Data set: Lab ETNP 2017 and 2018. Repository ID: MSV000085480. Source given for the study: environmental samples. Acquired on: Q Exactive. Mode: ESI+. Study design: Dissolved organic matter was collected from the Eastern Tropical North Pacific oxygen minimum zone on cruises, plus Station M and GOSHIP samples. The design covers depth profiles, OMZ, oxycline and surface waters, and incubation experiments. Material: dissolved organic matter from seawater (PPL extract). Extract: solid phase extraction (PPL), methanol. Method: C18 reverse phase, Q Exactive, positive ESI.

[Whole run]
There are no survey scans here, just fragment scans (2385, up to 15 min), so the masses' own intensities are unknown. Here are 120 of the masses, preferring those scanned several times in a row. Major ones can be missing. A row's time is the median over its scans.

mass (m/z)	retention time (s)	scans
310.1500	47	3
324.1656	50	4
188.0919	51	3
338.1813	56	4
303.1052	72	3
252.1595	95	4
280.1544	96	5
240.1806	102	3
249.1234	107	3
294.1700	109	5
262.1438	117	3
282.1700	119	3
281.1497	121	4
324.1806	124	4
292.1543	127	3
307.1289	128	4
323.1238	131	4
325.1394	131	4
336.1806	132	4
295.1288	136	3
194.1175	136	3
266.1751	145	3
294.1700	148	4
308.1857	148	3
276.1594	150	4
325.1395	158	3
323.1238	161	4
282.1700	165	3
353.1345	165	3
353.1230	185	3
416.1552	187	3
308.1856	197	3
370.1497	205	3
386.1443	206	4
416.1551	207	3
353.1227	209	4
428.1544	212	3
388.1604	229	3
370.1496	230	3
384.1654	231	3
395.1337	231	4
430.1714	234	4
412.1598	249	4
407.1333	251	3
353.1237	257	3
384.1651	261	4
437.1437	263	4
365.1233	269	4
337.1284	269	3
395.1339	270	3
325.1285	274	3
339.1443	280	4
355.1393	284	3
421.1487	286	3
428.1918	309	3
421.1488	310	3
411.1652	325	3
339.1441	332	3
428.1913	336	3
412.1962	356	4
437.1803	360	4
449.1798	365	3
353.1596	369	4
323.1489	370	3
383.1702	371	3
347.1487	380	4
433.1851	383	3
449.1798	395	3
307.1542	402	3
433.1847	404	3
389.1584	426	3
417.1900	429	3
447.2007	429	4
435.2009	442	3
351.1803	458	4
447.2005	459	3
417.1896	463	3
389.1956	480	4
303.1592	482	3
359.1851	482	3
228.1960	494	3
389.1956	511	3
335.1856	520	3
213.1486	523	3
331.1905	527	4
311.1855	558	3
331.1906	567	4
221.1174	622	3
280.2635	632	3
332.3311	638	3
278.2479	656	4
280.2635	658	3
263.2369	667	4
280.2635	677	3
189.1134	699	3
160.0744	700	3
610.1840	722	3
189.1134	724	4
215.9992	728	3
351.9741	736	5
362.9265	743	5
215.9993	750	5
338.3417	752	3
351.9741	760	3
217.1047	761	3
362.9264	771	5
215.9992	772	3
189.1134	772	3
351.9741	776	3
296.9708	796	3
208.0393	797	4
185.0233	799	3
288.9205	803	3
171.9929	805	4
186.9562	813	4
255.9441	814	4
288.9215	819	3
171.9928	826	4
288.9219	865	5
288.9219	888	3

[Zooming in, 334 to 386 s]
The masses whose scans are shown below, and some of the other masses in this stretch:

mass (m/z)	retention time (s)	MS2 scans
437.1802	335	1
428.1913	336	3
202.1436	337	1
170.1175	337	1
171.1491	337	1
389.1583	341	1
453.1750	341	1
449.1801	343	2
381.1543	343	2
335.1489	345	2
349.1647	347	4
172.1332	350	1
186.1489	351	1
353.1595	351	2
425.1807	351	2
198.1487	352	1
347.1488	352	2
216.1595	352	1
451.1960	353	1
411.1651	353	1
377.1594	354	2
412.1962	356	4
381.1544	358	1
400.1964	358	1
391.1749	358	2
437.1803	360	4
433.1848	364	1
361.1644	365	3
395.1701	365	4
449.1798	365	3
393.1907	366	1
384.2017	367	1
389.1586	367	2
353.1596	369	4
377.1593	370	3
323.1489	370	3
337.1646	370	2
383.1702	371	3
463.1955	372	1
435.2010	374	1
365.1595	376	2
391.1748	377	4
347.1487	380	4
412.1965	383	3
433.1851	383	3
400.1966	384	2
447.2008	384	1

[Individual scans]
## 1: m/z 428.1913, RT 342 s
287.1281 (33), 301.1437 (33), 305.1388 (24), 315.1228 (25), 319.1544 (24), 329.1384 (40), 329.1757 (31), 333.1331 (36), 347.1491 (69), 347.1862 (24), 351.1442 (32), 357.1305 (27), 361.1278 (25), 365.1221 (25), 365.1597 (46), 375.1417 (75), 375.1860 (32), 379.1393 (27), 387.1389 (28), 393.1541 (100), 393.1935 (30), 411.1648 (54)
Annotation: Likely formula C20H26O9 ([M+NH4]+, ion C20H30NO9+). Confidence 0.98.
Fragment ions:
m/z 287.1281 C17H19O4+
m/z 301.1437 C18H21O4+
m/z 305.1388 C17H21O5+ (C3H9NO4 lost)
m/z 315.1228 C18H19O5+
m/z 319.1544 C18H23O5+ (C2H7NO4 lost)
m/z 329.1384 C19H21O5+
m/z 333.1331 C18H21O6+
m/z 347.1491 C19H23O6+
m/z 351.1442 C18H23O7+ (C2H7NO2 lost)
m/z 361.1278 C19H21O7+
m/z 365.1221 C18H21O8+
m/z 365.1597 C19H25O7+ (CH5NO2 lost)
m/z 379.1393 C19H23O8+
m/z 393.1541 C20H25O8+ (H2O + NH3 lost)
m/z 411.1648 C20H27O9+ (NH3 lost)

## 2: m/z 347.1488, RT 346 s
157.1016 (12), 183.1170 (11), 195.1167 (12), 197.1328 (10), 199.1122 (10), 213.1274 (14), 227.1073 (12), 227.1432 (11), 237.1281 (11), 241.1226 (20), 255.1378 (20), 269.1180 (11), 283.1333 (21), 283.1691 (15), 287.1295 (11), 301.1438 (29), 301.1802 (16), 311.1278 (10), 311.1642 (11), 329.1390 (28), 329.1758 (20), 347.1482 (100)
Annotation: The ion is C19H23O6+. Confidence 1.00.
Fragment ions:
m/z 157.1016 C12H13+ (C7H10O6 lost)
m/z 183.1170 C14H15+ (C5H8O6 lost)
m/z 195.1167 C15H15+ (C4H8O6 lost)
m/z 197.1328 C15H17+ (C4H6O6 lost)
m/z 199.1122 C14H15O+ (C5H8O5 lost)
m/z 213.1274 C15H17O+ (C4H6O5 lost)
m/z 227.1073 C15H15O2+ (C4H8O4 lost)
m/z 227.1432 C16H19O+ (C3H4O5 lost)
m/z 237.1281 C17H17O+ (C2H6O5 lost)
m/z 241.1226 C16H17O2+ (C3H6O4 lost)
m/z 255.1378 C17H19O2+ (C2H4O4 lost)
m/z 269.1180 C17H17O3+ (C2H6O3 lost)
m/z 283.1333 C18H19O3+ (CH2O2 + H2O lost)
m/z 301.1438 C18H21O4+ (CH2O2 lost)
m/z 311.1278 C19H19O4+ (2 H2O lost)
m/z 329.1390 C19H21O5+ (H2O lost)
m/z 347.1482 C19H23O6+ precursor

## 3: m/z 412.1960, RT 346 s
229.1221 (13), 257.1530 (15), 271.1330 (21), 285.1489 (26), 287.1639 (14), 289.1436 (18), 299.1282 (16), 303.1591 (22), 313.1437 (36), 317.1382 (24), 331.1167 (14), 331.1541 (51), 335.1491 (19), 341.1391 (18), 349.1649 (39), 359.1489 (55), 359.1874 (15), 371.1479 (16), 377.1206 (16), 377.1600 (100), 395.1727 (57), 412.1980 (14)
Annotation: Likely formula C20H26O8 ([M+NH4]+, ion C20H30NO8+). Confidence 0.98.
Fragment ions:
m/z 229.1221 C15H17O2+ (C5H13NO6 lost)
m/z 257.1530 C17H21O2+ (C3H9NO6 lost)
m/z 271.1330 C17H19O3+
m/z 285.1489 C18H21O3+
m/z 287.1639 C18H23O3+ (C2H7NO5 lost)
m/z 289.1436 C17H21O4+ (C3H9NO4 lost)
m/z 299.1282 C18H19O4+
m/z 303.1591 C18H23O4+ (C2H7NO4 lost)
m/z 313.1437 C19H21O4+
m/z 317.1382 C18H21O5+
m/z 331.1167 C18H19O6+
m/z 331.1541 C19H23O5+
m/z 335.1491 C18H23O6+ (C2H7NO2 lost)
m/z 341.1391 C20H21O5+
m/z 349.1649 C19H25O6+ (CH5NO2 lost)
m/z 359.1489 C20H23O6+ (2 H2O + NH3 lost)
m/z 377.1600 C20H25O7+ (H2O + NH3 lost)
m/z 412.1980 C20H30NO8+ precursor

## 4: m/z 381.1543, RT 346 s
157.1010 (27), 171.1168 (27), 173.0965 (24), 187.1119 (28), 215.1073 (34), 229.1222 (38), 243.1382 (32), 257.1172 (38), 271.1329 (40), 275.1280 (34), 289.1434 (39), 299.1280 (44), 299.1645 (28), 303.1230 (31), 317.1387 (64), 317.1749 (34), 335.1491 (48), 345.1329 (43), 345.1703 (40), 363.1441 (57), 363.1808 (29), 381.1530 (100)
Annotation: The ion is C19H25O8+. Confidence 1.00.
Fragment ions:
m/z 157.1010 C12H13+
m/z 171.1168 C13H15+
m/z 173.0965 C12H13O+
m/z 187.1119 C13H15O+ (C6H10O7 lost)
m/z 215.1073 C14H15O2+ (C5H10O6 lost)
m/z 229.1222 C15H17O2+ (C4H8O6 lost)
m/z 243.1382 C16H19O2+ (C3H6O6 lost)
m/z 257.1172 C16H17O3+ (C3H8O5 lost)
m/z 271.1329 C17H19O3+ (C2H6O5 lost)
m/z 275.1280 C16H19O4+ (C3H6O4 lost)
m/z 289.1434 C17H21O4+ (C2H4O4 lost)
m/z 299.1280 C18H19O4+
m/z 303.1230 C17H19O5+ (C2H6O3 lost)
m/z 317.1387 C18H21O5+ (CH2O2 + H2O lost)
m/z 335.1491 C18H23O6+ (CH2O2 lost)
m/z 345.1329 C19H21O6+ (2 H2O lost)
m/z 363.1441 C19H23O7+ (H2O lost)
m/z 381.1530 C19H25O8+ precursor

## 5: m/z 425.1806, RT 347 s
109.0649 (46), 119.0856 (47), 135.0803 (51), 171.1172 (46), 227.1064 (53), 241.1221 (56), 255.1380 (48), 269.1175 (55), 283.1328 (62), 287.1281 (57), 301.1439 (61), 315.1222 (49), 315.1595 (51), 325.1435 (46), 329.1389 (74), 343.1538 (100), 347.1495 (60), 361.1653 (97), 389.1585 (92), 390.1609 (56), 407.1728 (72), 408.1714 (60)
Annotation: Likely formula C21H28O9 ([M+H]+, ion C21H29O9+). Confidence 0.93.
Fragment ions:
m/z 109.0649 C7H9O+
m/z 119.0856 C9H11+
m/z 135.0803 C9H11O+
m/z 171.1172 C13H15+
m/z 227.1064 C15H15O2+ (C6H14O7 lost)
m/z 241.1221 C16H17O2+ (C5H12O7 lost)
m/z 255.1380 C17H19O2+ (C4H10O7 lost)
m/z 283.1328 C18H19O3+
m/z 287.1281 C17H19O4+ (C4H10O5 lost)
m/z 301.1439 C18H21O4+ (C3H8O5 lost)
m/z 315.1222 C18H19O5+
m/z 315.1595 C19H23O4+ (C2H6O5 lost)
m/z 325.1435 C20H21O4+
m/z 329.1389 C19H21O5+
m/z 343.1538 C20H23O5+
m/z 347.1495 C19H23O6+ (C2H6O3 lost)
m/z 361.1653 C20H25O6+ (CH2O2 + H2O lost)
m/z 389.1585 C21H25O7+ (2 H2O lost)

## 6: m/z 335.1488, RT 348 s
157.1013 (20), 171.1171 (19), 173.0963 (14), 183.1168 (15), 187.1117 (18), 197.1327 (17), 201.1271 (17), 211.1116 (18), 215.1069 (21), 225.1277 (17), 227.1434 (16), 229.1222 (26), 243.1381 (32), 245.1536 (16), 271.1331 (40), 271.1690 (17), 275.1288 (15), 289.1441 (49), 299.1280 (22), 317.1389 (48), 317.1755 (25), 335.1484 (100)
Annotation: The ion is C18H23O6+. Confidence 1.00.
Fragment ions:
m/z 157.1013 C12H13+ (C6H10O6 lost)
m/z 171.1171 C13H15+ (C5H8O6 lost)
m/z 173.0963 C12H13O+ (C6H10O5 lost)
m/z 183.1168 C14H15+ (C4H8O6 lost)
m/z 187.1117 C13H15O+ (C5H8O5 lost)
m/z 197.1327 C15H17+ (C3H6O6 lost)
m/z 201.1271 C14H17O+ (C4H6O5 lost)
m/z 211.1116 C15H15O+ (C3H8O5 lost)
m/z 215.1069 C14H15O2+ (C4H8O4 lost)
m/z 225.1277 C16H17O+ (C2H6O5 lost)
m/z 227.1434 C16H19O+ (C2H4O5 lost)
m/z 229.1222 C15H17O2+ (C3H6O4 lost)
m/z 243.1381 C16H19O2+ (C2H4O4 lost)
m/z 245.1536 C16H21O2+ (C2H2O4 lost)
m/z 271.1331 C17H19O3+ (CH2O2 + H2O lost)
m/z 275.1288 C16H19O4+ (C2H4O2 lost)
m/z 289.1441 C17H21O4+ (CH2O2 lost)
m/z 299.1280 C18H19O4+ (2 H2O lost)
m/z 317.1389 C18H21O5+ (H2O lost)
m/z 335.1484 C18H23O6+ precursor

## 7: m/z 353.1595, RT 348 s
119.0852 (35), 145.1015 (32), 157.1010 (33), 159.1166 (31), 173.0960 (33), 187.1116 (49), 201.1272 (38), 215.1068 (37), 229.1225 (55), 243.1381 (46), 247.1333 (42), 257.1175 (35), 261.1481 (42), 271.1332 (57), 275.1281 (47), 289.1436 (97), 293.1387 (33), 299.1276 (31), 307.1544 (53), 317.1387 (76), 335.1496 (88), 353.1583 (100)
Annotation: Likely formula C18H24O7 ([M+H]+, ion C18H25O7+). Confidence 0.92.
Fragment ions:
m/z 119.0852 C9H11+
m/z 145.1015 C11H13+
m/z 157.1010 C12H13+ (C6H12O7 lost)
m/z 159.1166 C12H15+ (C6H10O7 lost)
m/z 173.0960 C12H13O+ (C6H12O6 lost)
m/z 187.1116 C13H15O+ (C5H10O6 lost)
m/z 201.1272 C14H17O+ (C4H8O6 lost)
m/z 215.1068 C14H15O2+ (C4H10O5 lost)
m/z 229.1225 C15H17O2+ (C3H8O5 lost)
m/z 243.1381 C16H19O2+ (C2H6O5 lost)
m/z 247.1333 C15H19O3+ (C3H6O4 lost)
m/z 257.1175 C16H17O3+
m/z 261.1481 C16H21O3+ (C2H4O4 lost)
m/z 271.1332 C17H19O3+
m/z 275.1281 C16H19O4+ (C2H6O3 lost)
m/z 289.1436 C17H21O4+ (CH2O2 + H2O lost)
m/z 293.1387 C16H21O5+ (C2H4O2 lost)
m/z 299.1276 C18H19O4+ (3 H2O lost)
m/z 307.1544 C17H23O5+ (CH2O2 lost)
m/z 317.1387 C18H21O5+ (2 H2O lost)
m/z 335.1496 C18H23O6+ (H2O lost)
m/z 353.1583 C18H25O7+ precursor

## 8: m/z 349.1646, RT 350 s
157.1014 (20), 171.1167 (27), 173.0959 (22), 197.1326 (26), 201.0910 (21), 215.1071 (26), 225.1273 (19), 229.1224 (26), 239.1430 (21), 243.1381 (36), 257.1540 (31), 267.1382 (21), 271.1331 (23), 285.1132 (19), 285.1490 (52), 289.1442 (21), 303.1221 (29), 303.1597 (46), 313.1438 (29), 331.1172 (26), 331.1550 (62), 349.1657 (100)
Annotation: The ion is C19H25O6+. Confidence 1.00.
Fragment ions:
m/z 157.1014 C12H13+ (C7H12O6 lost)
m/z 171.1167 C13H15+ (C6H10O6 lost)
m/z 173.0959 C12H13O+ (C7H12O5 lost)
m/z 197.1326 C15H17+ (C4H8O6 lost)
m/z 201.0910 C13H13O2+ (C6H12O4 lost)
m/z 215.1071 C14H15O2+ (C5H10O4 lost)
m/z 225.1273 C16H17O+ (C3H8O5 lost)
m/z 229.1224 C15H17O2+ (C4H8O4 lost)
m/z 239.1430 C17H19O+ (C2H6O5 lost)
m/z 243.1381 C16H19O2+ (C3H6O4 lost)
m/z 257.1540 C17H21O2+ (C2H4O4 lost)
m/z 267.1382 C18H19O2+
m/z 271.1331 C17H19O3+ (C2H6O3 lost)
m/z 285.1132 C17H17O4+
m/z 285.1490 C18H21O3+ (CH2O2 + H2O lost)
m/z 289.1442 C17H21O4+ (C2H4O2 lost)
m/z 303.1221 C17H19O5+ (C2H6O lost)
m/z 303.1597 C18H23O4+ (CH2O2 lost)
m/z 313.1438 C19H21O4+ (2 H2O lost)
m/z 331.1550 C19H23O5+ (H2O lost)
m/z 349.1657 C19H25O6+ precursor

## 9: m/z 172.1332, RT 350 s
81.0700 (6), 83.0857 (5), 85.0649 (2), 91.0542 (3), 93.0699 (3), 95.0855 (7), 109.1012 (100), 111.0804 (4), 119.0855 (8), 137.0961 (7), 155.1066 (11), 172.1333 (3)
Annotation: Likely formula C9H14O2 ([M+NH4]+, ion C9H18NO2+). Confidence 0.83.
Fragment ions:
m/z 81.0700 C6H9+ (C3H9NO2 lost)
m/z 83.0857 C6H11+ (C3H7NO2 lost)
m/z 95.0855 C7H11+ (C2H7NO2 lost)
m/z 109.1012 C8H13+ (CH5NO2 lost)
m/z 111.0804 C7H11O+ (C2H7NO lost)
m/z 119.0855 C9H11+ (2 H2O + NH3 lost)
m/z 137.0961 C9H13O+ (H2O + NH3 lost)
m/z 155.1066 C9H15O2+ (NH3 lost)
m/z 172.1333 C9H18NO2+ precursor

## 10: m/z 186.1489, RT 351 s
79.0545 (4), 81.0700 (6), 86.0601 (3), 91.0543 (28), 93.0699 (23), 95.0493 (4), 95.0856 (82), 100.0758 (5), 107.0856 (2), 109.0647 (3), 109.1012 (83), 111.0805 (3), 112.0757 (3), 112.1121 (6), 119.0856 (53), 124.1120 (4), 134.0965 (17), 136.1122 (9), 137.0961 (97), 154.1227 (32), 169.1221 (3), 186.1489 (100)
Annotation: The ion is C10H20NO2+. Confidence 1.00.
Fragment ions:
m/z 79.0545 C6H7+
m/z 81.0700 C6H9+ (C4H11NO2 lost)
m/z 91.0543 C7H7+
m/z 93.0699 C7H9+
m/z 95.0493 C6H7O+
m/z 95.0856 C7H11+ (C3H9NO2 lost)
m/z 100.0758 C5H10NO+ (C5H10O lost)
m/z 109.1012 C8H13+ (C2H7NO2 lost)
m/z 112.1121 C7H14N+ (C3H6O2 lost)
m/z 119.0856 C9H11+
m/z 134.0965 C9H12N+
m/z 136.1122 C9H14N+
m/z 137.0961 C9H13O+
m/z 154.1227 C9H16NO+ (CH4O lost)
m/z 186.1489 C10H20NO2+ precursor

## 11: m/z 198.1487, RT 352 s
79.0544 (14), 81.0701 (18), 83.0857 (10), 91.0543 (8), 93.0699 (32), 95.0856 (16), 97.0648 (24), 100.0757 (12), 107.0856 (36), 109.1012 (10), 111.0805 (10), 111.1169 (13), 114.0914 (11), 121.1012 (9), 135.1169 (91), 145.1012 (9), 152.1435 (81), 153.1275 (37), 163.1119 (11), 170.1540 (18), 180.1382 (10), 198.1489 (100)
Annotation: The ion is C11H20NO2+. Confidence 1.00.
Fragment ions:
m/z 79.0544 C6H7+ (C5H13NO2 lost)
m/z 81.0701 C6H9+ (C5H11NO2 lost)
m/z 83.0857 C6H11+ (C5H9NO2 lost)
m/z 91.0543 C7H7+
m/z 93.0699 C7H9+ (C4H11NO2 lost)
m/z 95.0856 C7H11+ (C4H9NO2 lost)
m/z 97.0648 C6H9O+ (C5H11NO lost)
m/z 100.0757 C5H10NO+ (C6H10O lost)
m/z 107.0856 C8H11+ (C3H9NO2 lost)
m/z 109.1012 C8H13+ (C3H7NO2 lost)
m/z 111.0805 C7H11O+ (C4H9NO lost)
m/z 111.1169 C8H15+ (C3H5NO2 lost)
m/z 114.0914 C6H12NO+ (C5H8O lost)
m/z 121.1012 C9H13+ (C2H7NO2 lost)
m/z 135.1169 C10H15+ (CH5NO2 lost)
m/z 145.1012 C11H13+ (2 H2O + NH3 lost)
m/z 152.1435 C10H18N+ (CH2O2 lost)
m/z 153.1275 C10H17O+ (CH3NO lost)
m/z 163.1119 C11H15O+ (H2O + NH3 lost)
m/z 170.1540 C10H20NO+ (CO lost)
m/z 180.1382 C11H18NO+ (H2O lost)
m/z 198.1489 C11H20NO2+ precursor

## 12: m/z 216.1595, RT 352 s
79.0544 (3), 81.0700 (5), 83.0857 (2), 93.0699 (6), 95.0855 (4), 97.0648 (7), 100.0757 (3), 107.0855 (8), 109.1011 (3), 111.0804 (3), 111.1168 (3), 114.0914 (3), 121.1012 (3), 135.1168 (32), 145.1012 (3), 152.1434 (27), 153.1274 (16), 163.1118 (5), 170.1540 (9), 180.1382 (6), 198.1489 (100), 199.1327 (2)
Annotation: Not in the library, but it fragments like a known compound (CCCC(C)CC(CN)CC(=O)O) offset by +27.9949 = +CO. That gives C11H21NO3 ([M+H]+). The scaffold is a hypothesis.
Fragment ions:
m/z 79.0544 C6H7+
m/z 81.0700 C6H9+ (C5H13NO3 lost)
m/z 83.0857 C6H11+ (C5H11NO3 lost)
m/z 93.0699 C7H9+
m/z 95.0855 C7H11+ (C4H11NO3 lost)
m/z 97.0648 C6H9O+ (C5H13NO2 lost)
m/z 100.0757 C5H10NO+ (C6H12O2 lost)
m/z 107.0855 C8H11+
m/z 109.1011 C8H13+ (C3H9NO3 lost)
m/z 111.0804 C7H11O+ (C4H11NO2 lost)
m/z 111.1168 C8H15+ (C3H7NO3 lost)
m/z 135.1168 C10H15+
m/z 152.1434 C10H18N+ (CH2O2 + H2O lost)
m/z 153.1274 C10H17O+ (CH5NO2 lost)
m/z 163.1118 C11H15O+ (2 H2O + NH3 lost)
m/z 170.1540 C10H20NO+ (CH2O2 lost)
m/z 180.1382 C11H18NO+ (2 H2O lost)
m/z 198.1489 C11H20NO2+ (H2O lost)
m/z 199.1327 C11H19O3+ (NH3 lost)

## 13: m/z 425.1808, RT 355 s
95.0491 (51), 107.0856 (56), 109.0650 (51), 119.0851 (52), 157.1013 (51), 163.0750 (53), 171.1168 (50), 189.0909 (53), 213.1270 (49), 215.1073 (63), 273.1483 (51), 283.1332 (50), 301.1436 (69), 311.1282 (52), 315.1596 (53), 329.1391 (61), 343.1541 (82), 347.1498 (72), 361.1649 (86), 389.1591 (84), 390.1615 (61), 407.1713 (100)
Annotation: Likely formula C21H28O9 ([M+H]+, ion C21H29O9+). Confidence 0.94.
Fragment ions:
m/z 95.0491 C6H7O+
m/z 107.0856 C8H11+
m/z 109.0650 C7H9O+
m/z 119.0851 C9H11+
m/z 157.1013 C12H13+
m/z 163.0750 C10H11O2+
m/z 171.1168 C13H15+
m/z 189.0909 C12H13O2+
m/z 213.1270 C15H17O+
m/z 215.1073 C14H15O2+
m/z 273.1483 C17H21O3+ (C4H8O6 lost)
m/z 283.1332 C18H19O3+
m/z 301.1436 C18H21O4+ (C3H8O5 lost)
m/z 311.1282 C19H19O4+
m/z 315.1596 C19H23O4+ (C2H6O5 lost)
m/z 329.1391 C19H21O5+
m/z 343.1541 C20H23O5+
m/z 347.1498 C19H23O6+ (C2H6O3 lost)
m/z 361.1649 C20H25O6+ (CH2O2 + H2O lost)
m/z 389.1591 C21H25O7+ (2 H2O lost)
m/z 407.1713 C21H27O8+ (H2O lost)

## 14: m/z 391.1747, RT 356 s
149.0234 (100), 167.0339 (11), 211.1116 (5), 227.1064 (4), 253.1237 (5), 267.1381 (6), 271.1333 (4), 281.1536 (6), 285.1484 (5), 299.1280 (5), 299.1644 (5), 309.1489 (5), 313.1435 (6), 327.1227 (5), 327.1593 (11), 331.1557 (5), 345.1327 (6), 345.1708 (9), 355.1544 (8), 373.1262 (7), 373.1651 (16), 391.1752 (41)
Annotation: The ion is C21H27O7+. Confidence 1.00.
Fragment ions:
m/z 149.0234 C8H5O3+
m/z 167.0339 C8H7O4+
m/z 211.1116 C15H15O+ (C6H12O6 lost)
m/z 227.1064 C15H15O2+ (C6H12O5 lost)
m/z 267.1381 C18H19O2+ (C3H8O5 lost)
m/z 271.1333 C17H19O3+ (C4H8O4 lost)
m/z 281.1536 C19H21O2+ (C2H6O5 lost)
m/z 285.1484 C18H21O3+ (C3H6O4 lost)
m/z 299.1280 C18H19O4+ (C3H8O3 lost)
m/z 299.1644 C19H23O3+ (C2H4O4 lost)
m/z 309.1489 C20H21O3+
m/z 313.1435 C19H21O4+ (C2H6O3 lost)
m/z 327.1227 C19H19O5+
m/z 327.1593 C20H23O4+ (CH2O2 + H2O lost)
m/z 345.1327 C19H21O6+ (C2H6O lost)
m/z 345.1708 C20H25O5+ (CH2O2 lost)
m/z 355.1544 C21H23O5+ (2 H2O lost)
m/z 373.1651 C21H25O6+ (H2O lost)
m/z 391.1752 C21H27O7+ precursor

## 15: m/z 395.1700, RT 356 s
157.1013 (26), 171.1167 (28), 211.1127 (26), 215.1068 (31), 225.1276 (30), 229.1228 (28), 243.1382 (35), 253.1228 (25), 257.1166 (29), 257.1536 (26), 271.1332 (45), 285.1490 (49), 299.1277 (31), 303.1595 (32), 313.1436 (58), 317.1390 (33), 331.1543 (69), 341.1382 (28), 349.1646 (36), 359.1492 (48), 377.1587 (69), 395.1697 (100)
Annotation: The ion is C20H27O8+. Confidence 1.00.
Fragment ions:
m/z 157.1013 C12H13+
m/z 171.1167 C13H15+
m/z 211.1127 C15H15O+ (C5H12O7 lost)
m/z 215.1068 C14H15O2+ (C6H12O6 lost)
m/z 225.1276 C16H17O+ (C4H10O7 lost)
m/z 229.1228 C15H17O2+ (C5H10O6 lost)
m/z 243.1382 C16H19O2+ (C4H8O6 lost)
m/z 253.1228 C17H17O2+
m/z 257.1166 C16H17O3+ (C4H10O5 lost)
m/z 257.1536 C17H21O2+ (C3H6O6 lost)
m/z 271.1332 C17H19O3+ (C3H8O5 lost)
m/z 285.1490 C18H21O3+ (C2H6O5 lost)
m/z 299.1277 C18H19O4+
m/z 303.1595 C18H23O4+ (C2H4O4 lost)
m/z 313.1436 C19H21O4+
m/z 317.1390 C18H21O5+ (C2H6O3 lost)
m/z 331.1543 C19H23O5+ (CH2O2 + H2O lost)
m/z 341.1382 C20H21O5+ (3 H2O lost)
m/z 349.1646 C19H25O6+ (CH2O2 lost)
m/z 359.1492 C20H23O6+ (2 H2O lost)
m/z 377.1587 C20H25O7+ (H2O lost)
m/z 395.1697 C20H27O8+ precursor

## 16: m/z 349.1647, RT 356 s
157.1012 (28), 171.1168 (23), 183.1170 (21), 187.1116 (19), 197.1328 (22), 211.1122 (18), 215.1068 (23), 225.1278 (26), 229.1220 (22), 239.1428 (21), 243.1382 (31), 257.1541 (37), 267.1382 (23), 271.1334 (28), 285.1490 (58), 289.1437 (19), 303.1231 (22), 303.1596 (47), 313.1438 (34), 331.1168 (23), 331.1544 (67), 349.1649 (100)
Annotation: The ion is C19H25O6+. Confidence 1.00.
Fragment ions:
m/z 157.1012 C12H13+ (C7H12O6 lost)
m/z 171.1168 C13H15+ (C6H10O6 lost)
m/z 183.1170 C14H15+ (C5H10O6 lost)
m/z 187.1116 C13H15O+ (C6H10O5 lost)
m/z 197.1328 C15H17+ (C4H8O6 lost)
m/z 211.1122 C15H15O+ (C4H10O5 lost)
m/z 215.1068 C14H15O2+ (C5H10O4 lost)
m/z 225.1278 C16H17O+ (C3H8O5 lost)
m/z 229.1220 C15H17O2+ (C4H8O4 lost)
m/z 239.1428 C17H19O+ (C2H6O5 lost)
m/z 243.1382 C16H19O2+ (C3H6O4 lost)
m/z 257.1541 C17H21O2+ (C2H4O4 lost)
m/z 267.1382 C18H19O2+
m/z 271.1334 C17H19O3+ (C2H6O3 lost)
m/z 285.1490 C18H21O3+ (CH2O2 + H2O lost)
m/z 289.1437 C17H21O4+ (C2H4O2 lost)
m/z 303.1231 C17H19O5+ (C2H6O lost)
m/z 303.1596 C18H23O4+ (CH2O2 lost)
m/z 313.1438 C19H21O4+ (2 H2O lost)
m/z 331.1544 C19H23O5+ (H2O lost)
m/z 349.1649 C19H25O6+ precursor

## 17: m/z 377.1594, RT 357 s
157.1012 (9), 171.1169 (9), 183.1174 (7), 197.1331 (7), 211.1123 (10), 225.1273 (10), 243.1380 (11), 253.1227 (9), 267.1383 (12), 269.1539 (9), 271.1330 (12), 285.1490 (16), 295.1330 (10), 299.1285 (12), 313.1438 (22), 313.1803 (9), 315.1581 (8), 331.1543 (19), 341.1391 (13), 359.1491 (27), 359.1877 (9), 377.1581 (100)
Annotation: The ion is C20H25O7+. Confidence 1.00.
Fragment ions:
m/z 157.1012 C12H13+
m/z 171.1169 C13H15+
m/z 183.1174 C14H15+ (C6H10O7 lost)
m/z 197.1331 C15H17+ (C5H8O7 lost)
m/z 211.1123 C15H15O+ (C5H10O6 lost)
m/z 225.1273 C16H17O+ (C4H8O6 lost)
m/z 243.1380 C16H19O2+ (C4H6O5 lost)
m/z 253.1227 C17H17O2+ (C3H8O5 lost)
m/z 267.1383 C18H19O2+ (C2H6O5 lost)
m/z 269.1539 C18H21O2+ (C2H4O5 lost)
m/z 271.1330 C17H19O3+ (C3H6O4 lost)
m/z 285.1490 C18H21O3+ (C2H4O4 lost)
m/z 295.1330 C19H19O3+
m/z 299.1285 C18H19O4+ (C2H6O3 lost)
m/z 313.1438 C19H21O4+ (CH2O2 + H2O lost)
m/z 331.1543 C19H23O5+ (CH2O2 lost)
m/z 341.1391 C20H21O5+ (2 H2O lost)
m/z 359.1491 C20H23O6+ (H2O lost)
m/z 377.1581 C20H25O7+ precursor

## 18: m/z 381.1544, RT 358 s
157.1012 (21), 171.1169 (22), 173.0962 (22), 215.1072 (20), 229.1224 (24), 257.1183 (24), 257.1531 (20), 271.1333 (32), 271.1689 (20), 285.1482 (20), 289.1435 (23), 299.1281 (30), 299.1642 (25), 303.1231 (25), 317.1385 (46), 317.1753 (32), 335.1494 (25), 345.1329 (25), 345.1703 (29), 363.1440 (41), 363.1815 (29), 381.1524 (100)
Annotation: Likely formula C19H24O8 ([M+H]+, ion C19H25O8+). Confidence 0.95.
Fragment ions:
m/z 157.1012 C12H13+
m/z 171.1169 C13H15+
m/z 173.0962 C12H13O+
m/z 215.1072 C14H15O2+ (C5H10O6 lost)
m/z 229.1224 C15H17O2+ (C4H8O6 lost)
m/z 257.1183 C16H17O3+ (C3H8O5 lost)
m/z 257.1531 C17H21O2+ (C2H4O6 lost)
m/z 271.1333 C17H19O3+ (C2H6O5 lost)
m/z 285.1482 C18H21O3+ (CH4O5 lost)
m/z 289.1435 C17H21O4+ (C2H4O4 lost)
m/z 299.1281 C18H19O4+
m/z 303.1231 C17H19O5+ (C2H6O3 lost)
m/z 317.1385 C18H21O5+ (CH2O2 + H2O lost)
m/z 335.1494 C18H23O6+ (CH2O2 lost)
m/z 345.1329 C19H21O6+ (2 H2O lost)
m/z 363.1440 C19H23O7+ (H2O lost)
m/z 381.1524 C19H25O8+ precursor

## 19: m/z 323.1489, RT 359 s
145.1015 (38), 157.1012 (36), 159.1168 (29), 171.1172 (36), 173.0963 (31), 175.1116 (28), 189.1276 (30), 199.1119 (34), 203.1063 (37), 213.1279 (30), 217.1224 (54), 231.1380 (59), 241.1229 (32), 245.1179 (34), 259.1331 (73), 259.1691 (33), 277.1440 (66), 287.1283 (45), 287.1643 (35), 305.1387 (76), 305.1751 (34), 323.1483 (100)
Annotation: The ion is C17H23O6+. Confidence 1.00.
Fragment ions:
m/z 145.1015 C11H13+ (C6H10O6 lost)
m/z 157.1012 C12H13+ (C5H10O6 lost)
m/z 159.1168 C12H15+ (C5H8O6 lost)
m/z 171.1172 C13H15+ (C4H8O6 lost)
m/z 173.0963 C12H13O+ (C5H10O5 lost)
m/z 175.1116 C12H15O+ (C5H8O5 lost)
m/z 189.1276 C13H17O+ (C4H6O5 lost)
m/z 199.1119 C14H15O+ (C3H8O5 lost)
m/z 203.1063 C13H15O2+ (C4H8O4 lost)
m/z 213.1279 C15H17O+ (C2H6O5 lost)
m/z 217.1224 C14H17O2+ (C3H6O4 lost)
m/z 231.1380 C15H19O2+ (C2H4O4 lost)
m/z 241.1229 C16H17O2+
m/z 245.1179 C15H17O3+ (C2H6O3 lost)
m/z 259.1331 C16H19O3+ (CH2O2 + H2O lost)
m/z 277.1440 C16H21O4+ (CH2O2 lost)
m/z 287.1283 C17H19O4+ (2 H2O lost)
m/z 305.1387 C17H21O5+ (H2O lost)
m/z 323.1483 C17H23O6+ precursor

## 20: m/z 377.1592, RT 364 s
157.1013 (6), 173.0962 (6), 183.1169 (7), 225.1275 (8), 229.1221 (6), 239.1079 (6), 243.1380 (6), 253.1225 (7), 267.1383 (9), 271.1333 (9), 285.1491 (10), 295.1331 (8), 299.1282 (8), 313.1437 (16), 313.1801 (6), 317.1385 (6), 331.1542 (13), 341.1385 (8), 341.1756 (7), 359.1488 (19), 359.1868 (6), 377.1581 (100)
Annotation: The ion is C20H25O7+. Confidence 1.00.
Fragment ions:
m/z 157.1013 C12H13+
m/z 173.0962 C12H13O+
m/z 183.1169 C14H15+ (C6H10O7 lost)
m/z 225.1275 C16H17O+ (C4H8O6 lost)
m/z 229.1221 C15H17O2+ (C5H8O5 lost)
m/z 243.1380 C16H19O2+ (C4H6O5 lost)
m/z 253.1225 C17H17O2+ (C3H8O5 lost)
m/z 267.1383 C18H19O2+ (C2H6O5 lost)
m/z 271.1333 C17H19O3+ (C3H6O4 lost)
m/z 285.1491 C18H21O3+ (C2H4O4 lost)
m/z 295.1331 C19H19O3+
m/z 299.1282 C18H19O4+ (C2H6O3 lost)
m/z 313.1437 C19H21O4+ (CH2O2 + H2O lost)
m/z 317.1385 C18H21O5+ (C2H4O2 lost)
m/z 331.1542 C19H23O5+ (CH2O2 lost)
m/z 341.1385 C20H21O5+ (2 H2O lost)
m/z 359.1488 C20H23O6+ (H2O lost)
m/z 377.1581 C20H25O7+ precursor

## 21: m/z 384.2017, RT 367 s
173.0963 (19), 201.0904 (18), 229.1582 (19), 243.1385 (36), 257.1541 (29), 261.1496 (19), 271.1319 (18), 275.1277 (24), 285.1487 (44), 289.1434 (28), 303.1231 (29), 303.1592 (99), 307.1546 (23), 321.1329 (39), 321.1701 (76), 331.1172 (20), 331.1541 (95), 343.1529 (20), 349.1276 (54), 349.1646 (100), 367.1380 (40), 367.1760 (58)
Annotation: Likely formula C19H26O7 ([M+NH4]+, ion C19H30NO7+). Confidence 0.98.
Fragment ions:
m/z 173.0963 C12H13O+
m/z 201.0904 C13H13O2+
m/z 229.1582 C16H21O+ (C3H9NO6 lost)
m/z 243.1385 C16H19O2+
m/z 257.1541 C17H21O2+
m/z 261.1496 C16H21O3+ (C3H9NO4 lost)
m/z 275.1277 C16H19O4+
m/z 285.1487 C18H21O3+
m/z 289.1434 C17H21O4+
m/z 303.1231 C17H19O5+
m/z 303.1592 C18H23O4+
m/z 307.1546 C17H23O5+ (C2H7NO2 lost)
m/z 321.1329 C17H21O6+
m/z 321.1701 C18H25O5+ (CH5NO2 lost)
m/z 331.1541 C19H23O5+ (2 H2O + NH3 lost)
m/z 349.1646 C19H25O6+ (H2O + NH3 lost)
m/z 367.1760 C19H27O7+ (NH3 lost)

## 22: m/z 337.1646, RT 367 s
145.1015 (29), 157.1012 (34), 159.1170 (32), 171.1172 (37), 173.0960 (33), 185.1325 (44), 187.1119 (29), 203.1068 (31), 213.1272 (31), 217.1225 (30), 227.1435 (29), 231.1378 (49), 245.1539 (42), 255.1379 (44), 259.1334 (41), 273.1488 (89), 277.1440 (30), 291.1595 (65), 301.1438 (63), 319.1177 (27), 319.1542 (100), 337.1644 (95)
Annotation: The ion is C18H25O6+. Confidence 1.00.
Fragment ions:
m/z 145.1015 C11H13+ (C7H12O6 lost)
m/z 157.1012 C12H13+ (C6H12O6 lost)
m/z 159.1170 C12H15+ (C6H10O6 lost)
m/z 171.1172 C13H15+ (C5H10O6 lost)
m/z 173.0960 C12H13O+ (C6H12O5 lost)
m/z 185.1325 C14H17+ (C4H8O6 lost)
m/z 187.1119 C13H15O+ (C5H10O5 lost)
m/z 203.1068 C13H15O2+ (C5H10O4 lost)
m/z 213.1272 C15H17O+ (C3H8O5 lost)
m/z 217.1225 C14H17O2+ (C4H8O4 lost)
m/z 227.1435 C16H19O+ (C2H6O5 lost)
m/z 231.1378 C15H19O2+ (C3H6O4 lost)
m/z 245.1539 C16H21O2+ (C2H4O4 lost)
m/z 255.1379 C17H19O2+
m/z 259.1334 C16H19O3+ (C2H6O3 lost)
m/z 273.1488 C17H21O3+ (CH2O2 + H2O lost)
m/z 277.1440 C16H21O4+ (C2H4O2 lost)
m/z 291.1595 C17H23O4+ (CH2O2 lost)
m/z 301.1438 C18H21O4+ (2 H2O lost)
m/z 319.1542 C18H23O5+ (H2O lost)
m/z 337.1644 C18H25O6+ precursor

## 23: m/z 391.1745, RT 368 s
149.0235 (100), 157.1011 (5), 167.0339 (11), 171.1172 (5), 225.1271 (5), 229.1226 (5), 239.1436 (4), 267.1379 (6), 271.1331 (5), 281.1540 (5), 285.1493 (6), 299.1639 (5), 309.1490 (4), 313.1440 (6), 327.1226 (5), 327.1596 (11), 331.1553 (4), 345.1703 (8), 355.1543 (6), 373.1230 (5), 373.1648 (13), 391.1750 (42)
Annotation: The ion is C21H27O7+. Confidence 1.00.
Fragment ions:
m/z 149.0235 C8H5O3+
m/z 157.1011 C12H13+
m/z 167.0339 C8H7O4+
m/z 171.1172 C13H15+
m/z 225.1271 C16H17O+ (C5H10O6 lost)
m/z 229.1226 C15H17O2+ (C6H10O5 lost)
m/z 239.1436 C17H19O+ (C4H8O6 lost)
m/z 267.1379 C18H19O2+ (C3H8O5 lost)
m/z 271.1331 C17H19O3+ (C4H8O4 lost)
m/z 281.1540 C19H21O2+ (C2H6O5 lost)
m/z 285.1493 C18H21O3+ (C3H6O4 lost)
m/z 299.1639 C19H23O3+ (C2H4O4 lost)
m/z 309.1490 C20H21O3+
m/z 313.1440 C19H21O4+ (C2H6O3 lost)
m/z 327.1226 C19H19O5+
m/z 327.1596 C20H23O4+ (CH2O2 + H2O lost)
m/z 331.1553 C19H23O5+ (C2H4O2 lost)
m/z 345.1703 C20H25O5+ (CH2O2 lost)
m/z 355.1543 C21H23O5+ (2 H2O lost)
m/z 373.1648 C21H25O6+ (H2O lost)
m/z 391.1750 C21H27O7+ precursor

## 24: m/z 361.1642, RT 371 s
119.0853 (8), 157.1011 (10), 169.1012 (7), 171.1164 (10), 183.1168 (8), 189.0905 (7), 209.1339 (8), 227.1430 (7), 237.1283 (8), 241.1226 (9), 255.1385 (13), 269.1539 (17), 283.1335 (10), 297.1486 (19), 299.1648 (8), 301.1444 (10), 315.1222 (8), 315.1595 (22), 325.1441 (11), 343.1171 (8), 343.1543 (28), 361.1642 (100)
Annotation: The ion is C20H25O6+. Confidence 1.00.
Fragment ions:
m/z 119.0853 C9H11+
m/z 157.1011 C12H13+
m/z 169.1012 C13H13+ (C7H12O6 lost)
m/z 171.1164 C13H15+ (C7H10O6 lost)
m/z 183.1168 C14H15+ (C6H10O6 lost)
m/z 189.0905 C12H13O2+ (C8H12O4 lost)
m/z 227.1430 C16H19O+ (C4H6O5 lost)
m/z 237.1283 C17H17O+ (C3H8O5 lost)
m/z 241.1226 C16H17O2+ (C4H8O4 lost)
m/z 255.1385 C17H19O2+ (C3H6O4 lost)
m/z 269.1539 C18H21O2+ (C2H4O4 lost)
m/z 283.1335 C18H19O3+ (C2H6O3 lost)
m/z 297.1486 C19H21O3+ (CH2O2 + H2O lost)
m/z 299.1648 C19H23O3+ (CH2O3 lost)
m/z 301.1444 C18H21O4+ (C2H4O2 lost)
m/z 315.1222 C18H19O5+ (C2H6O lost)
m/z 315.1595 C19H23O4+ (CH2O2 lost)
m/z 325.1441 C20H21O4+ (2 H2O lost)
m/z 343.1543 C20H23O5+ (H2O lost)
m/z 361.1642 C20H25O6+ precursor

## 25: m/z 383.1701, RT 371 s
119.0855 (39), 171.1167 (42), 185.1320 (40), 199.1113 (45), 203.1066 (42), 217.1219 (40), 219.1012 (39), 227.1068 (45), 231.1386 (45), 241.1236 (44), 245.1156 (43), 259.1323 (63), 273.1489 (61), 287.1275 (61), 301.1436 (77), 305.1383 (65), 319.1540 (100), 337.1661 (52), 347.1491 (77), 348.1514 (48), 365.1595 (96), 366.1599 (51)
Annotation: Likely formula C19H26O8 ([M+H]+, ion C19H27O8+). Confidence 0.92.
Fragment ions:
m/z 119.0855 C9H11+
m/z 171.1167 C13H15+
m/z 185.1320 C14H17+ (C5H10O8 lost)
m/z 199.1113 C14H15O+ (C5H12O7 lost)
m/z 203.1066 C13H15O2+ (C6H12O6 lost)
m/z 217.1219 C14H17O2+ (C5H10O6 lost)
m/z 219.1012 C13H15O3+ (C6H12O5 lost)
m/z 231.1386 C15H19O2+ (C4H8O6 lost)
m/z 259.1323 C16H19O3+ (C3H8O5 lost)
m/z 273.1489 C17H21O3+ (C2H6O5 lost)
m/z 287.1275 C17H19O4+
m/z 301.1436 C18H21O4+
m/z 305.1383 C17H21O5+ (C2H6O3 lost)
m/z 319.1540 C18H23O5+ (CH2O2 + H2O lost)
m/z 347.1491 C19H23O6+ (2 H2O lost)
m/z 365.1595 C19H25O7+ (H2O lost)

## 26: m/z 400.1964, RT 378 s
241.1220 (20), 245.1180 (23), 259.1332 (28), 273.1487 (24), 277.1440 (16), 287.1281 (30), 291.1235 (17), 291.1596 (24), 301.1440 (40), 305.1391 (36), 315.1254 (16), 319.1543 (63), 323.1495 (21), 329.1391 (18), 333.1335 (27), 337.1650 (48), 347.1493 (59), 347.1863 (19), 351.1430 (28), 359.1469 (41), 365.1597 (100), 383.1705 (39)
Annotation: Likely formula C19H26O8 ([M+NH4]+, ion C19H30NO8+). Confidence 0.96.
Fragment ions:
m/z 241.1220 C16H17O2+
m/z 259.1332 C16H19O3+
m/z 273.1487 C17H21O3+
m/z 277.1440 C16H21O4+ (C3H9NO4 lost)
m/z 287.1281 C17H19O4+
m/z 291.1235 C16H19O5+
m/z 291.1596 C17H23O4+ (C2H7NO4 lost)
m/z 301.1440 C18H21O4+
m/z 305.1391 C17H21O5+
m/z 319.1543 C18H23O5+
m/z 323.1495 C17H23O6+ (C2H7NO2 lost)
m/z 329.1391 C19H21O5+
m/z 333.1335 C18H21O6+
m/z 337.1650 C18H25O6+ (CH5NO2 lost)
m/z 347.1493 C19H23O6+ (2 H2O + NH3 lost)
m/z 351.1430 C18H23O7+
m/z 365.1597 C19H25O7+ (H2O + NH3 lost)
m/z 383.1705 C19H27O8+ (NH3 lost)

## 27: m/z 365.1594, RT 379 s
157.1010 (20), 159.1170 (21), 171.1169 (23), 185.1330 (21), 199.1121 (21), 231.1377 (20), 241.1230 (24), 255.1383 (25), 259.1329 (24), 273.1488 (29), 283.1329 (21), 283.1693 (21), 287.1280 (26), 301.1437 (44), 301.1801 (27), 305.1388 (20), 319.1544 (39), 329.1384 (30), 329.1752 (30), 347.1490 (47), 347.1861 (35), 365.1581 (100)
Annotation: The ion is C19H25O7+. Confidence 1.00.
Fragment ions:
m/z 157.1010 C12H13+
m/z 159.1170 C12H15+
m/z 171.1169 C13H15+ (C6H10O7 lost)
m/z 185.1330 C14H17+ (C5H8O7 lost)
m/z 199.1121 C14H15O+ (C5H10O6 lost)
m/z 231.1377 C15H19O2+ (C4H6O5 lost)
m/z 241.1230 C16H17O2+ (C3H8O5 lost)
m/z 255.1383 C17H19O2+ (C2H6O5 lost)
m/z 259.1329 C16H19O3+ (C3H6O4 lost)
m/z 273.1488 C17H21O3+ (C2H4O4 lost)
m/z 283.1329 C18H19O3+
m/z 287.1280 C17H19O4+ (C2H6O3 lost)
m/z 301.1437 C18H21O4+ (CH2O2 + H2O lost)
m/z 305.1388 C17H21O5+ (C2H4O2 lost)
m/z 319.1544 C18H23O5+ (CH2O2 lost)
m/z 329.1384 C19H21O5+ (2 H2O lost)
m/z 347.1490 C19H23O6+ (H2O lost)
m/z 365.1581 C19H25O7+ precursor

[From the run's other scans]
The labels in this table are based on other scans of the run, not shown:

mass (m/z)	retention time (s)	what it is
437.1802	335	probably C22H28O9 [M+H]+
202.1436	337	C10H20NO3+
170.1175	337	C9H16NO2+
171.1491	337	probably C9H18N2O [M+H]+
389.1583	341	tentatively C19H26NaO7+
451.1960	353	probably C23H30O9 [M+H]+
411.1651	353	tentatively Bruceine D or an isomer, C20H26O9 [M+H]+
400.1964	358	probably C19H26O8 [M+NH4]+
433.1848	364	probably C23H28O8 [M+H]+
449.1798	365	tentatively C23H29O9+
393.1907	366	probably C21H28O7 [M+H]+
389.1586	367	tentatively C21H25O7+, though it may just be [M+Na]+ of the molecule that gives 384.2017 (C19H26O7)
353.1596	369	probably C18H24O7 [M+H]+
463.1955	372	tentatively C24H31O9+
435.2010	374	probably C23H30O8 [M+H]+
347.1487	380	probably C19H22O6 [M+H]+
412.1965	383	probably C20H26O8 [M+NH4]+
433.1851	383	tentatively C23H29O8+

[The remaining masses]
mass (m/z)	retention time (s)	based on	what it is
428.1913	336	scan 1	probably C20H26O9 [M+NH4]+
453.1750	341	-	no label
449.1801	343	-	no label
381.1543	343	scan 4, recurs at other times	C19H25O8+ (perhaps background, or a peak's tail)
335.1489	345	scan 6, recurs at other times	C18H23O6+ (perhaps background, or a peak's tail)
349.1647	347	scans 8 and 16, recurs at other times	C19H25O6+ (perhaps background, or a peak's tail)
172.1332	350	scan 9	probably C9H14O2 [M+NH4]+
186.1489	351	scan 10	C10H20NO2+
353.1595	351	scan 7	probably C18H24O7 [M+H]+
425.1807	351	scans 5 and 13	probably C21H28O9 [M+H]+
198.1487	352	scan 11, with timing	probably [M+H-H2O]+ of the molecule that gives 216.1595 (C11H21NO3)
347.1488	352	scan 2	C19H23O6+
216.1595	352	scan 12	probably C11H21NO3 [M+H]+
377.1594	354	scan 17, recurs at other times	C20H25O7+ (perhaps background, or a peak's tail)
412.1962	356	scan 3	probably C20H26O8 [M+NH4]+
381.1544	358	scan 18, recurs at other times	probably C19H24O8 [M+H]+ (perhaps background, or a peak's tail)
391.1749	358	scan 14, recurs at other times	C21H27O7+ (perhaps background, or a peak's tail)
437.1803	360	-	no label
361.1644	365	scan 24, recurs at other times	C20H25O6+ (perhaps background, or a peak's tail)
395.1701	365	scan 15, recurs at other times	C20H27O8+ (perhaps background, or a peak's tail)
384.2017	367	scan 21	probably C19H26O7 [M+NH4]+
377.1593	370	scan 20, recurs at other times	C20H25O7+ (perhaps background, or a peak's tail)
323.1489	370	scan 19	C17H23O6+
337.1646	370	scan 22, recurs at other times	C18H25O6+ (perhaps background, or a peak's tail)
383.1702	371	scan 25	probably C19H26O8 [M+H]+
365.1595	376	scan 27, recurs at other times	C19H25O7+ (perhaps background, or a peak's tail)
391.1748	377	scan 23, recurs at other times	C21H27O7+ (perhaps background, or a peak's tail)
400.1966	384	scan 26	probably C19H26O8 [M+NH4]+
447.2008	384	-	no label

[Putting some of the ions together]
- At 352 s, 2 masses probably come from one molecule, C11H21NO3: 216.1595 [M+H]+ and 198.1487 [M+H-H2O]+.